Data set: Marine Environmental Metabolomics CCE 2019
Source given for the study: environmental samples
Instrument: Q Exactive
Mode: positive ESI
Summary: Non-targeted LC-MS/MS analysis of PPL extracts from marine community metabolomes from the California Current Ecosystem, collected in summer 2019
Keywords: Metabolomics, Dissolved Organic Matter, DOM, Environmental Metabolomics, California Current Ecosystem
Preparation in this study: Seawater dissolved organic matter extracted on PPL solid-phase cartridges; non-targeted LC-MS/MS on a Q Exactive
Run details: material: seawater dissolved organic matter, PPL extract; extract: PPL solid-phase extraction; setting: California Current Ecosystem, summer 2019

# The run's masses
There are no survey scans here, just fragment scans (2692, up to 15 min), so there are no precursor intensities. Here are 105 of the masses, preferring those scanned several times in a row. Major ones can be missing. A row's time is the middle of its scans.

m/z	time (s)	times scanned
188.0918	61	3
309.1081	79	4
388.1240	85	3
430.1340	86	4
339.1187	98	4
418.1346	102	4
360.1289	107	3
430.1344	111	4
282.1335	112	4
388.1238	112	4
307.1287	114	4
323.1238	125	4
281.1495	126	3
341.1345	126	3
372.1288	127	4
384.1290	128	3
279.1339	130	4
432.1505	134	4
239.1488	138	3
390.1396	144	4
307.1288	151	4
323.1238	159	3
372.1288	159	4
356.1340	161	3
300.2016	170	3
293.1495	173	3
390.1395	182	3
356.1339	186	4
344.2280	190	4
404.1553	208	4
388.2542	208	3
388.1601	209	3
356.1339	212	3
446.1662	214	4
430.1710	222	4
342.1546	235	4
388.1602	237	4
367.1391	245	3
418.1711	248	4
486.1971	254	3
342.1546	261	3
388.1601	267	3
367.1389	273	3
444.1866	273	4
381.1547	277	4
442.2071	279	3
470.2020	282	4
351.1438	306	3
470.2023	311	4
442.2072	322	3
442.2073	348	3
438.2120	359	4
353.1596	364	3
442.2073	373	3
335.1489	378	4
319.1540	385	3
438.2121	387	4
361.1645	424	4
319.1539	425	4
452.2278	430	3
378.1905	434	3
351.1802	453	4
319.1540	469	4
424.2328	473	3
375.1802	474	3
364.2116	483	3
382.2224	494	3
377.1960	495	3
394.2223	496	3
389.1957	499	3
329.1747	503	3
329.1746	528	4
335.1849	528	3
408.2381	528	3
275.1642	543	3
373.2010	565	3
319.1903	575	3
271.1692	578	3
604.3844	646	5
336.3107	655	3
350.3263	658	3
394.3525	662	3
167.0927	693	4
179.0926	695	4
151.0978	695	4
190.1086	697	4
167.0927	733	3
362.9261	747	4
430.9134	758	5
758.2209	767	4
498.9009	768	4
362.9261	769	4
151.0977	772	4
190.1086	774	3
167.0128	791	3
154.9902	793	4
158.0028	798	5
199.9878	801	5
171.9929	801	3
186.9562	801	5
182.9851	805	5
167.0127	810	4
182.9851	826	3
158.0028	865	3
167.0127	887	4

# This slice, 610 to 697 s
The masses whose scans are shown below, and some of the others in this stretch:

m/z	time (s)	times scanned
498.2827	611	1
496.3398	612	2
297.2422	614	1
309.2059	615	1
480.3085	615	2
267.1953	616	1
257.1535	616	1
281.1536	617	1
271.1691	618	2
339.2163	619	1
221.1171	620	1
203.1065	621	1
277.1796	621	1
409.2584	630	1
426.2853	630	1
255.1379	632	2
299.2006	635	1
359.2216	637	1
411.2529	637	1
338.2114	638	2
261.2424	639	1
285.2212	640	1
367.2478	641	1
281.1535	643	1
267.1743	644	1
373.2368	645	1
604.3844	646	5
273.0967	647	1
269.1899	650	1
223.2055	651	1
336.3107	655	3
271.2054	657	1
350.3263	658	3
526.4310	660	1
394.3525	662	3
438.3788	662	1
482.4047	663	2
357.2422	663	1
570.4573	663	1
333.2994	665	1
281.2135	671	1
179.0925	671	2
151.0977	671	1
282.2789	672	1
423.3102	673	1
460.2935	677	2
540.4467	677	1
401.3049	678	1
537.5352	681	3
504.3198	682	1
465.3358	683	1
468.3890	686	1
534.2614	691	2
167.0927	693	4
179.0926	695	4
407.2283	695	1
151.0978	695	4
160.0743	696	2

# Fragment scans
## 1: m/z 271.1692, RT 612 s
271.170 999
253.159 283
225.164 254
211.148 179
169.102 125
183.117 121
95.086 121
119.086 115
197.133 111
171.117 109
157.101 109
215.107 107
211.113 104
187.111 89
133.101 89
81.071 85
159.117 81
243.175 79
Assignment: Composition C18H23O2+; not identified further. (p = 1.00).
Annotated peaks: 271.170 precursor | 253.159 C18H21O+ (loss of H2O) | 243.175 C17H23O+ (loss of CO) | 225.164 C17H21+ (loss of CH2O2) | 215.107 C14H15O2+ (loss of C4H8) | 211.148 C16H19+ (loss of C2H4O2) | 211.113 C15H15O+ (loss of C3H8O) | 197.133 C15H17+ (loss of C3H6O2) | 183.117 C14H15+ (loss of C4H8O2) | 171.117 C13H15+ | 169.102 C13H13+ | 159.117 C12H15+ | 119.086 C9H11+ | 95.086 C7H11+ | 81.071 C6H9+

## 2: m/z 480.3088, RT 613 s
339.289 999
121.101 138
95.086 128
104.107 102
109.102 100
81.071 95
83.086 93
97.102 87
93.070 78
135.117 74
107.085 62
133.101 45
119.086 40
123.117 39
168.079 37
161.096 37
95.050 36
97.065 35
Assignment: lysophosphatidylethanolamine; LPE 18:1; C23H46NO7P; [M+H]+.
Annotated peaks: 339.289 C21H39O3+ | 135.117 C10H15+ | 121.101 C9H13+ | 109.102 C8H13+ | 107.085 C8H11+ | 97.102 C7H13+ | 95.086 C7H11+ | 93.070 C7H9+ | 83.086 C6H11+ | 81.071 C6H9+

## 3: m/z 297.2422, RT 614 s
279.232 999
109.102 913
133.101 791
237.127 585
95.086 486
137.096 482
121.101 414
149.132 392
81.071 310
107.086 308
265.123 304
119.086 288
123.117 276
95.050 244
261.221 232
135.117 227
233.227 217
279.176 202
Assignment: Composition C18H33O3+; not identified further. (p = 1.00).
Annotated peaks: 279.232 C18H31O2+ (loss of H2O) | 261.221 C18H29O+ (loss of 2 H2O) | 233.227 C17H29+ (loss of CH2O2 + H2O) | 149.132 C11H17+ | 137.096 C9H13O+ | 135.117 C10H15+ | 123.117 C9H15+ | 121.101 C9H13+ | 119.086 C9H11+ | 109.102 C8H13+ | 107.086 C8H11+ | 95.086 C7H11+ | 95.050 C6H7O+ | 81.071 C6H9+

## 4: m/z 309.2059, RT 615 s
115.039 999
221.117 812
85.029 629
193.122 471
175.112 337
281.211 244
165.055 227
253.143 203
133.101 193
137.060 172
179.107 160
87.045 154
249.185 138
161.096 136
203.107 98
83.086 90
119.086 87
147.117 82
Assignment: C18H29O4+; most likely C18H28O4 as [M+H]+. No structure assigned. (p = 0.86).
Annotated peaks: 281.211 C17H29O3+ (loss of CO) | 253.143 C14H21O4+ (loss of C4H8) | 249.185 C16H25O2+ (loss of C2H4O2) | 221.117 C13H17O3+ (loss of C5H12O) | 193.122 C12H17O2+ | 179.107 C11H15O2+ | 175.112 C12H15O+ | 165.055 C9H9O3+ | 161.096 C11H13O+ | 147.117 C11H15+ | 137.060 C8H9O2+ | 119.086 C9H11+ | 115.039 C5H7O3+ | 87.045 C4H7O2+ | 85.029 C4H5O2+ | 83.086 C6H11+

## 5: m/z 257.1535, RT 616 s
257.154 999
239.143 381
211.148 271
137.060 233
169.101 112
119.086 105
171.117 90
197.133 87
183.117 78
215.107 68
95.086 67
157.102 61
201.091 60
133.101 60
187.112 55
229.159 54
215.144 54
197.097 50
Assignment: Composition C17H21O2+; not identified further. (p = 0.99).
Annotated peaks: 257.154 precursor | 239.143 C17H19O+ (loss of H2O) | 229.159 C16H21O+ (loss of CO) | 215.144 C15H19O+ (loss of C2H2O) | 215.107 C14H15O2+ (loss of C3H6) | 211.148 C16H19+ (loss of CH2O2) | 201.091 C13H13O2+ (loss of C4H8) | 197.133 C15H17+ (loss of C2H4O2) | 197.097 C14H13O+ (loss of C3H8O) | 187.112 C13H15O+ (loss of C4H6O) | 183.117 C14H15+ (loss of C3H6O2) | 171.117 C13H15+ (loss of C4H6O2) | 169.101 C13H13+ (loss of C4H8O2) | 137.060 C8H9O2+ | 119.086 C9H11+ | 95.086 C7H11+

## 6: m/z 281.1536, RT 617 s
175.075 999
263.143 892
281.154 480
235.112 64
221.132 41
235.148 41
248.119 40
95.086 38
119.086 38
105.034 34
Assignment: C19H21O2+; most likely C19H20O2 as [M+H]+. No structure assigned. (p = 0.82).
Annotated peaks: 281.154 precursor | 263.143 C19H19O+ (loss of H2O) | 235.148 C18H19+ (loss of CH2O2) | 235.112 C17H15O+ (loss of C2H6O) | 221.132 C17H17+ (loss of C2H4O2) | 175.075 C11H11O2+

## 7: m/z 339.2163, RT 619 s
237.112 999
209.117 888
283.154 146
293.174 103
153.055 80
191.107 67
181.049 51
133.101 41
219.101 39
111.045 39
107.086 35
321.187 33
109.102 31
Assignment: C19H31O5+; most likely C19H30O5 as [M+H]+. No structure assigned. (p = 0.95). Likely class: Carboxylic acids and derivatives.
Annotated peaks: 283.154 C15H23O5+ (loss of C4H8) | 237.112 C13H17O4+ | 209.117 C12H17O3+ | 191.107 C12H15O2+ | 181.049 C9H9O4+ | 153.055 C8H9O3+

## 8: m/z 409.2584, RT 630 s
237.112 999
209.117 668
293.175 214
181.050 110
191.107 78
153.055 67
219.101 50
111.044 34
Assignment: C23H37O6+; most likely C23H36O6 as [M+H]+. No structure assigned. (p = 0.85).
Annotated peaks: 293.175 C17H25O4+ | 237.112 C13H17O4+ | 219.101 C13H15O3+ | 209.117 C12H17O3+ | 191.107 C12H15O2+ | 181.050 C9H9O4+ | 153.055 C8H9O3+

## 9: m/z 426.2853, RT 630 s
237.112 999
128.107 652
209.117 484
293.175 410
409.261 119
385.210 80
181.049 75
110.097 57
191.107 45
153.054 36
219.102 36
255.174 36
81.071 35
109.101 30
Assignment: Comes out with scan 8, and the two masses fit one molecule, C23H36O6, as [M+H]+ there and [M+NH4]+ here. So this ion is probably C23H40NO6+.
Annotated peaks: 409.261 C23H37O6+ (loss of NH3) | 293.175 C17H25O4+ | 237.112 C13H17O4+ | 209.117 C12H17O3+ | 191.107 C12H15O2+ | 181.049 C9H9O4+

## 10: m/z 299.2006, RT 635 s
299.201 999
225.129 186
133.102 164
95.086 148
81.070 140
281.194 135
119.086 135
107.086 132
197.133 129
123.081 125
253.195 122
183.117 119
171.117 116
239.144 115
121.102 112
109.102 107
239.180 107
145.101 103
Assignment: Composition C20H27O2+; not identified further. (p = 1.00).
Annotated peaks: 299.201 precursor | 253.195 C19H25+ (loss of CH2O2) | 239.180 C18H23+ (loss of C2H4O2) | 239.144 C17H19O+ (loss of C3H8O) | 225.129 C16H17O+ (loss of C4H10O) | 197.133 C15H17+ | 183.117 C14H15+ | 171.117 C13H15+ | 123.081 C8H11O+ | 121.102 C9H13+ | 119.086 C9H11+ | 109.102 C8H13+ | 107.086 C8H11+ | 95.086 C7H11+ | 81.070 C6H9+

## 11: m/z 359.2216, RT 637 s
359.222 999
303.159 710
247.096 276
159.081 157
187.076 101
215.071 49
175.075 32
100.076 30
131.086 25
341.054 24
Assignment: Composition C22H31O4+; not identified further. (p = 1.00).
Annotated peaks: 359.222 precursor | 303.159 C18H23O4+ (loss of C4H8) | 247.096 C14H15O4+ | 215.071 C13H11O3+ | 187.076 C12H11O2+ | 175.075 C11H11O2+ | 159.081 C11H11O+

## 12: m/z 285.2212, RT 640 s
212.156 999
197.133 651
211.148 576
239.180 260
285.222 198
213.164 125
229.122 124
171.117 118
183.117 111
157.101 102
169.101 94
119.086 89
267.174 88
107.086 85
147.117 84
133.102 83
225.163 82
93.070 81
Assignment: Composition C20H29O+; not identified further. (p = 1.00).
Annotated peaks: 285.222 precursor | 239.180 C18H23+ (loss of C2H6O) | 213.164 C16H21+ (loss of C4H8O) | 212.156 C16H20+• | 211.148 C16H19+ (loss of C4H10O) | 197.133 C15H17+ (loss of C5H12O) | 183.117 C14H15+ | 171.117 C13H15+ | 169.101 C13H13+ | 147.117 C11H15+ | 119.086 C9H11+ | 107.086 C8H11+ | 93.070 C7H9+

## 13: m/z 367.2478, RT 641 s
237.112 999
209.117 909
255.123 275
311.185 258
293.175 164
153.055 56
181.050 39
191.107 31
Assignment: Tentative composition C21H35O5+. (p = 0.87).
Annotated peaks: 311.185 C17H27O5+ (loss of C4H8) | 293.175 C17H25O4+ (loss of C4H10O) | 255.123 C13H19O5+ | 237.112 C13H17O4+ | 209.117 C12H17O3+ | 153.055 C8H9O3+

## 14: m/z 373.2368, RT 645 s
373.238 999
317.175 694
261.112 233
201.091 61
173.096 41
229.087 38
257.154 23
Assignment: Tentative composition C23H33O4+. (p = 0.58).
Annotated peaks: 373.238 precursor | 317.175 C19H25O4+ (loss of C4H8) | 261.112 C15H17O4+ | 229.087 C14H13O3+ | 201.091 C13H13O2+

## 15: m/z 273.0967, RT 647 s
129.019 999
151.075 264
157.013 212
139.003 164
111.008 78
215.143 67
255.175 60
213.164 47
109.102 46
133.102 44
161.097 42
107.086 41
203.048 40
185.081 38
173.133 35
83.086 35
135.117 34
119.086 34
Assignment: Tentative composition C12H17O7+. (p = 0.52).
Candidates for C12H16O7 [M+H]+, with the chance of each: 0.14 C=CCOC(=O)CC(O)(CC(=O)OCC=C)C(=O)O | 0.86 none of these
Annotated peaks: 161.097 C11H13O+ | 157.013 C6H5O5+ | 151.075 C9H11O2+ | 129.019 C5H5O4+ | 111.008 C5H3O3+ | 109.102 C8H13+ | 107.086 C8H11+

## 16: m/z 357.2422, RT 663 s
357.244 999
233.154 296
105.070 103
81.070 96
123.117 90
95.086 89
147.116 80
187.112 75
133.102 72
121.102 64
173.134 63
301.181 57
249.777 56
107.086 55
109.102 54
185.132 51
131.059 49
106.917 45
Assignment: Composition C23H33O3+; not identified further. (p = 0.98). Likely class: Prenol lipids.
Annotated peaks: 357.244 precursor | 301.181 C19H25O3+ (loss of C4H8) | 233.154 C15H21O2+ | 187.112 C13H15O+ | 185.132 C14H17+ | 147.116 C11H15+ | 123.117 C9H15+ | 121.102 C9H13+ | 109.102 C8H13+ | 107.086 C8H11+ | 105.070 C8H9+ | 95.086 C7H11+ | 81.070 C6H9+

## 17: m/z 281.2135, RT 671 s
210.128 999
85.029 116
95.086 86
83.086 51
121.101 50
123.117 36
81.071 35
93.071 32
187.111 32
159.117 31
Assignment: Fragments with one fitting formula: 95.086 C7H11+, 85.029 C4H5O2+, 83.086 C6H11+.

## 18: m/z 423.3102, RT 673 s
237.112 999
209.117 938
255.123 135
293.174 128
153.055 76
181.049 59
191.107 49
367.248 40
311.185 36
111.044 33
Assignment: C25H43O5+; most likely C25H42O5 as [M+H]+. No structure assigned. (p = 0.86).
Annotated peaks: 367.248 C21H35O5+ (loss of C4H8) | 255.123 C13H19O5+ | 237.112 C13H17O4+ | 209.117 C12H17O3+ | 191.107 C12H15O2+ | 181.049 C9H9O4+ | 153.055 C8H9O3+

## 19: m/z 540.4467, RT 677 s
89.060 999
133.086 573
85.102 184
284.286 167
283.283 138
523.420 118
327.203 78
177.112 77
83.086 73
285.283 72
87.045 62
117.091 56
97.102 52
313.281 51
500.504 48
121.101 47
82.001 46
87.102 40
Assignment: C28H62NO8+; most likely C28H58O8 as [M+NH4]+. No structure assigned. (p = 0.95). Likely class: Organooxygen compounds.
Candidates for C28H58O8 [M+NH4]+, with the chance of each: 0.52 CCCCCCCCCCCCCCOCCOCCOCCOCCOCCOCCOCCO | 0.48 none of these
Annotated peaks: 327.203 C14H31O8+ | 121.101 C9H13+ | 117.091 C6H13O2+ | 97.102 C7H13+ | 87.045 C4H7O2+ | 85.102 C6H13+ | 83.086 C6H11+

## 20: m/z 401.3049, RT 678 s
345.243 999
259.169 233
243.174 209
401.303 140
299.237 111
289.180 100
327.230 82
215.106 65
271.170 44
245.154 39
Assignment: Composition C26H41O3+; not identified further. (p = 0.99).
Annotated peaks: 401.303 precursor | 345.243 C22H33O3+ (loss of C4H8) | 299.237 C21H31O+ | 289.180 C18H25O3+ | 271.170 C18H23O2+ | 259.169 C17H23O2+ | 243.174 C17H23O+

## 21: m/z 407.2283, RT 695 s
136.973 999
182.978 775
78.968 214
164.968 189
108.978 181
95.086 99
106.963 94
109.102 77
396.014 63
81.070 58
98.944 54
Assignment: C20H39O4S2+; most likely C20H38O4S2 as [M+H]+. No structure assigned. (p = 0.87).
Candidates for C20H38O4S2 [M+H]+, with the chance of each: 0.40 CCCCC(CC)COC(=O)CSSCC(=O)OCC(CC)CCCC | 0.06 CC(C)CCCCCOC(=O)CSSCC(=O)OCCCCCC(C)C | 0.04 octyl 2-[(2-octoxy-2-oxoethyl)disulfanyl]acetate, CCCCCCCCOC(=O)CSSCC(=O)OCCCCCCCC | 0.50 none of these
Annotated peaks: 182.978 C4H7O4S2+ | 164.968 C4H5O3S2+ | 136.973 C3H5O2S2+ | 109.102 C8H13+ | 108.978 C2H5OS2+ | 106.963 C2H3OS2+ | 95.086 C7H11+ | 81.070 C6H9+ | 78.968 CH3S2+

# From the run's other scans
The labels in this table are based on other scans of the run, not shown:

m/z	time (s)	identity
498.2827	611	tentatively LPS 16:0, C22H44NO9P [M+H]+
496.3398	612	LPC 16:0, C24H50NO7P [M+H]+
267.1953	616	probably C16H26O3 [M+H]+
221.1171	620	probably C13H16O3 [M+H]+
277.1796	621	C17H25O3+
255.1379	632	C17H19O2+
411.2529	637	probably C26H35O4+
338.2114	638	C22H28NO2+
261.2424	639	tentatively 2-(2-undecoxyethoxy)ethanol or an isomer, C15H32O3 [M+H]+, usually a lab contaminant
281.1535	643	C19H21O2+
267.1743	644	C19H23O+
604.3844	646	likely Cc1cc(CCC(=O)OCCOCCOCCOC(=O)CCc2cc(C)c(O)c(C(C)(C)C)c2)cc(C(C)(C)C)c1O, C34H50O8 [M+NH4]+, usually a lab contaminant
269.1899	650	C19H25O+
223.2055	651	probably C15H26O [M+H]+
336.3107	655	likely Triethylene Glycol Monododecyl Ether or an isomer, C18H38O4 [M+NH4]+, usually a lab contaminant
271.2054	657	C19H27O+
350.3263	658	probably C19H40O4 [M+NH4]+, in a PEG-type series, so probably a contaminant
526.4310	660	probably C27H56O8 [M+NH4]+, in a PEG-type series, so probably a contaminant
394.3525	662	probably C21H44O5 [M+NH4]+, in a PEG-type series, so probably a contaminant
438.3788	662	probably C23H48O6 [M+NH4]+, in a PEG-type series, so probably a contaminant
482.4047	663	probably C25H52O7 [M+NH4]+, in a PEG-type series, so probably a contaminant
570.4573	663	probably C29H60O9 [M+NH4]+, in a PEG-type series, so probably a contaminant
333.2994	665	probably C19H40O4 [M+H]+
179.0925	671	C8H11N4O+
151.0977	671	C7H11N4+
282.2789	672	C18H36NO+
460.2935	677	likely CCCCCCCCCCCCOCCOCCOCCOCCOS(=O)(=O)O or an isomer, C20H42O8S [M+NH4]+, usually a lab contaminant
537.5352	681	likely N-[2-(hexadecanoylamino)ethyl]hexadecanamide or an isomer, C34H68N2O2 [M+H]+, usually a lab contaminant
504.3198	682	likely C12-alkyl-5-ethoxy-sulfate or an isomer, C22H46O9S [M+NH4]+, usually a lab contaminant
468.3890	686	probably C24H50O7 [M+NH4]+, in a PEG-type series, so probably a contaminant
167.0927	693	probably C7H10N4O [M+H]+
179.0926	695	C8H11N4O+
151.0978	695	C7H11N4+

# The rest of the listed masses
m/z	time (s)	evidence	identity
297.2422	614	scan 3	C18H33O3+
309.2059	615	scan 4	probably C18H28O4 [M+H]+
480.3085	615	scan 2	LPE 18:1, C23H46NO7P [M+H]+
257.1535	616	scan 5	C17H21O2+
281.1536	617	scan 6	probably C19H20O2 [M+H]+
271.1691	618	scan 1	C18H23O2+
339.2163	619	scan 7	probably C19H30O5 [M+H]+
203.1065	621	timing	probably [M+H-H2O]+ of the molecule that gives 221.1171 (C13H16O3)
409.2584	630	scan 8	probably C23H36O6 [M+H]+
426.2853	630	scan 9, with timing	probably [M+NH4]+ of the molecule that gives 409.2584 (C23H36O6)
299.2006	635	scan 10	C20H27O2+
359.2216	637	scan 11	C22H31O4+
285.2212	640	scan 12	C20H29O+
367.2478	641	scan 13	tentatively C21H35O5+
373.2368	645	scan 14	tentatively C23H33O4+
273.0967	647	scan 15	tentatively C12H17O7+
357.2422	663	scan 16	C23H33O3+
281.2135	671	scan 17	unknown
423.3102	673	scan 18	probably C25H42O5 [M+H]+
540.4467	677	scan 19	probably C28H58O8 [M+NH4]+, in a PEG-type series, so probably a contaminant
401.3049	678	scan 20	C26H41O3+
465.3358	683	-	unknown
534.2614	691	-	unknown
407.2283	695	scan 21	probably C20H38O4S2 [M+H]+
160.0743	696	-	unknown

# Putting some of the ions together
- At 620 s, 2 masses probably come from one molecule, C13H16O3: 221.1171 [M+H]+ and 203.1065 [M+H-H2O]+.
- At 630 s, 2 masses probably come from one molecule, C23H36O6: 409.2584 [M+H]+ and 426.2853 [M+NH4]+.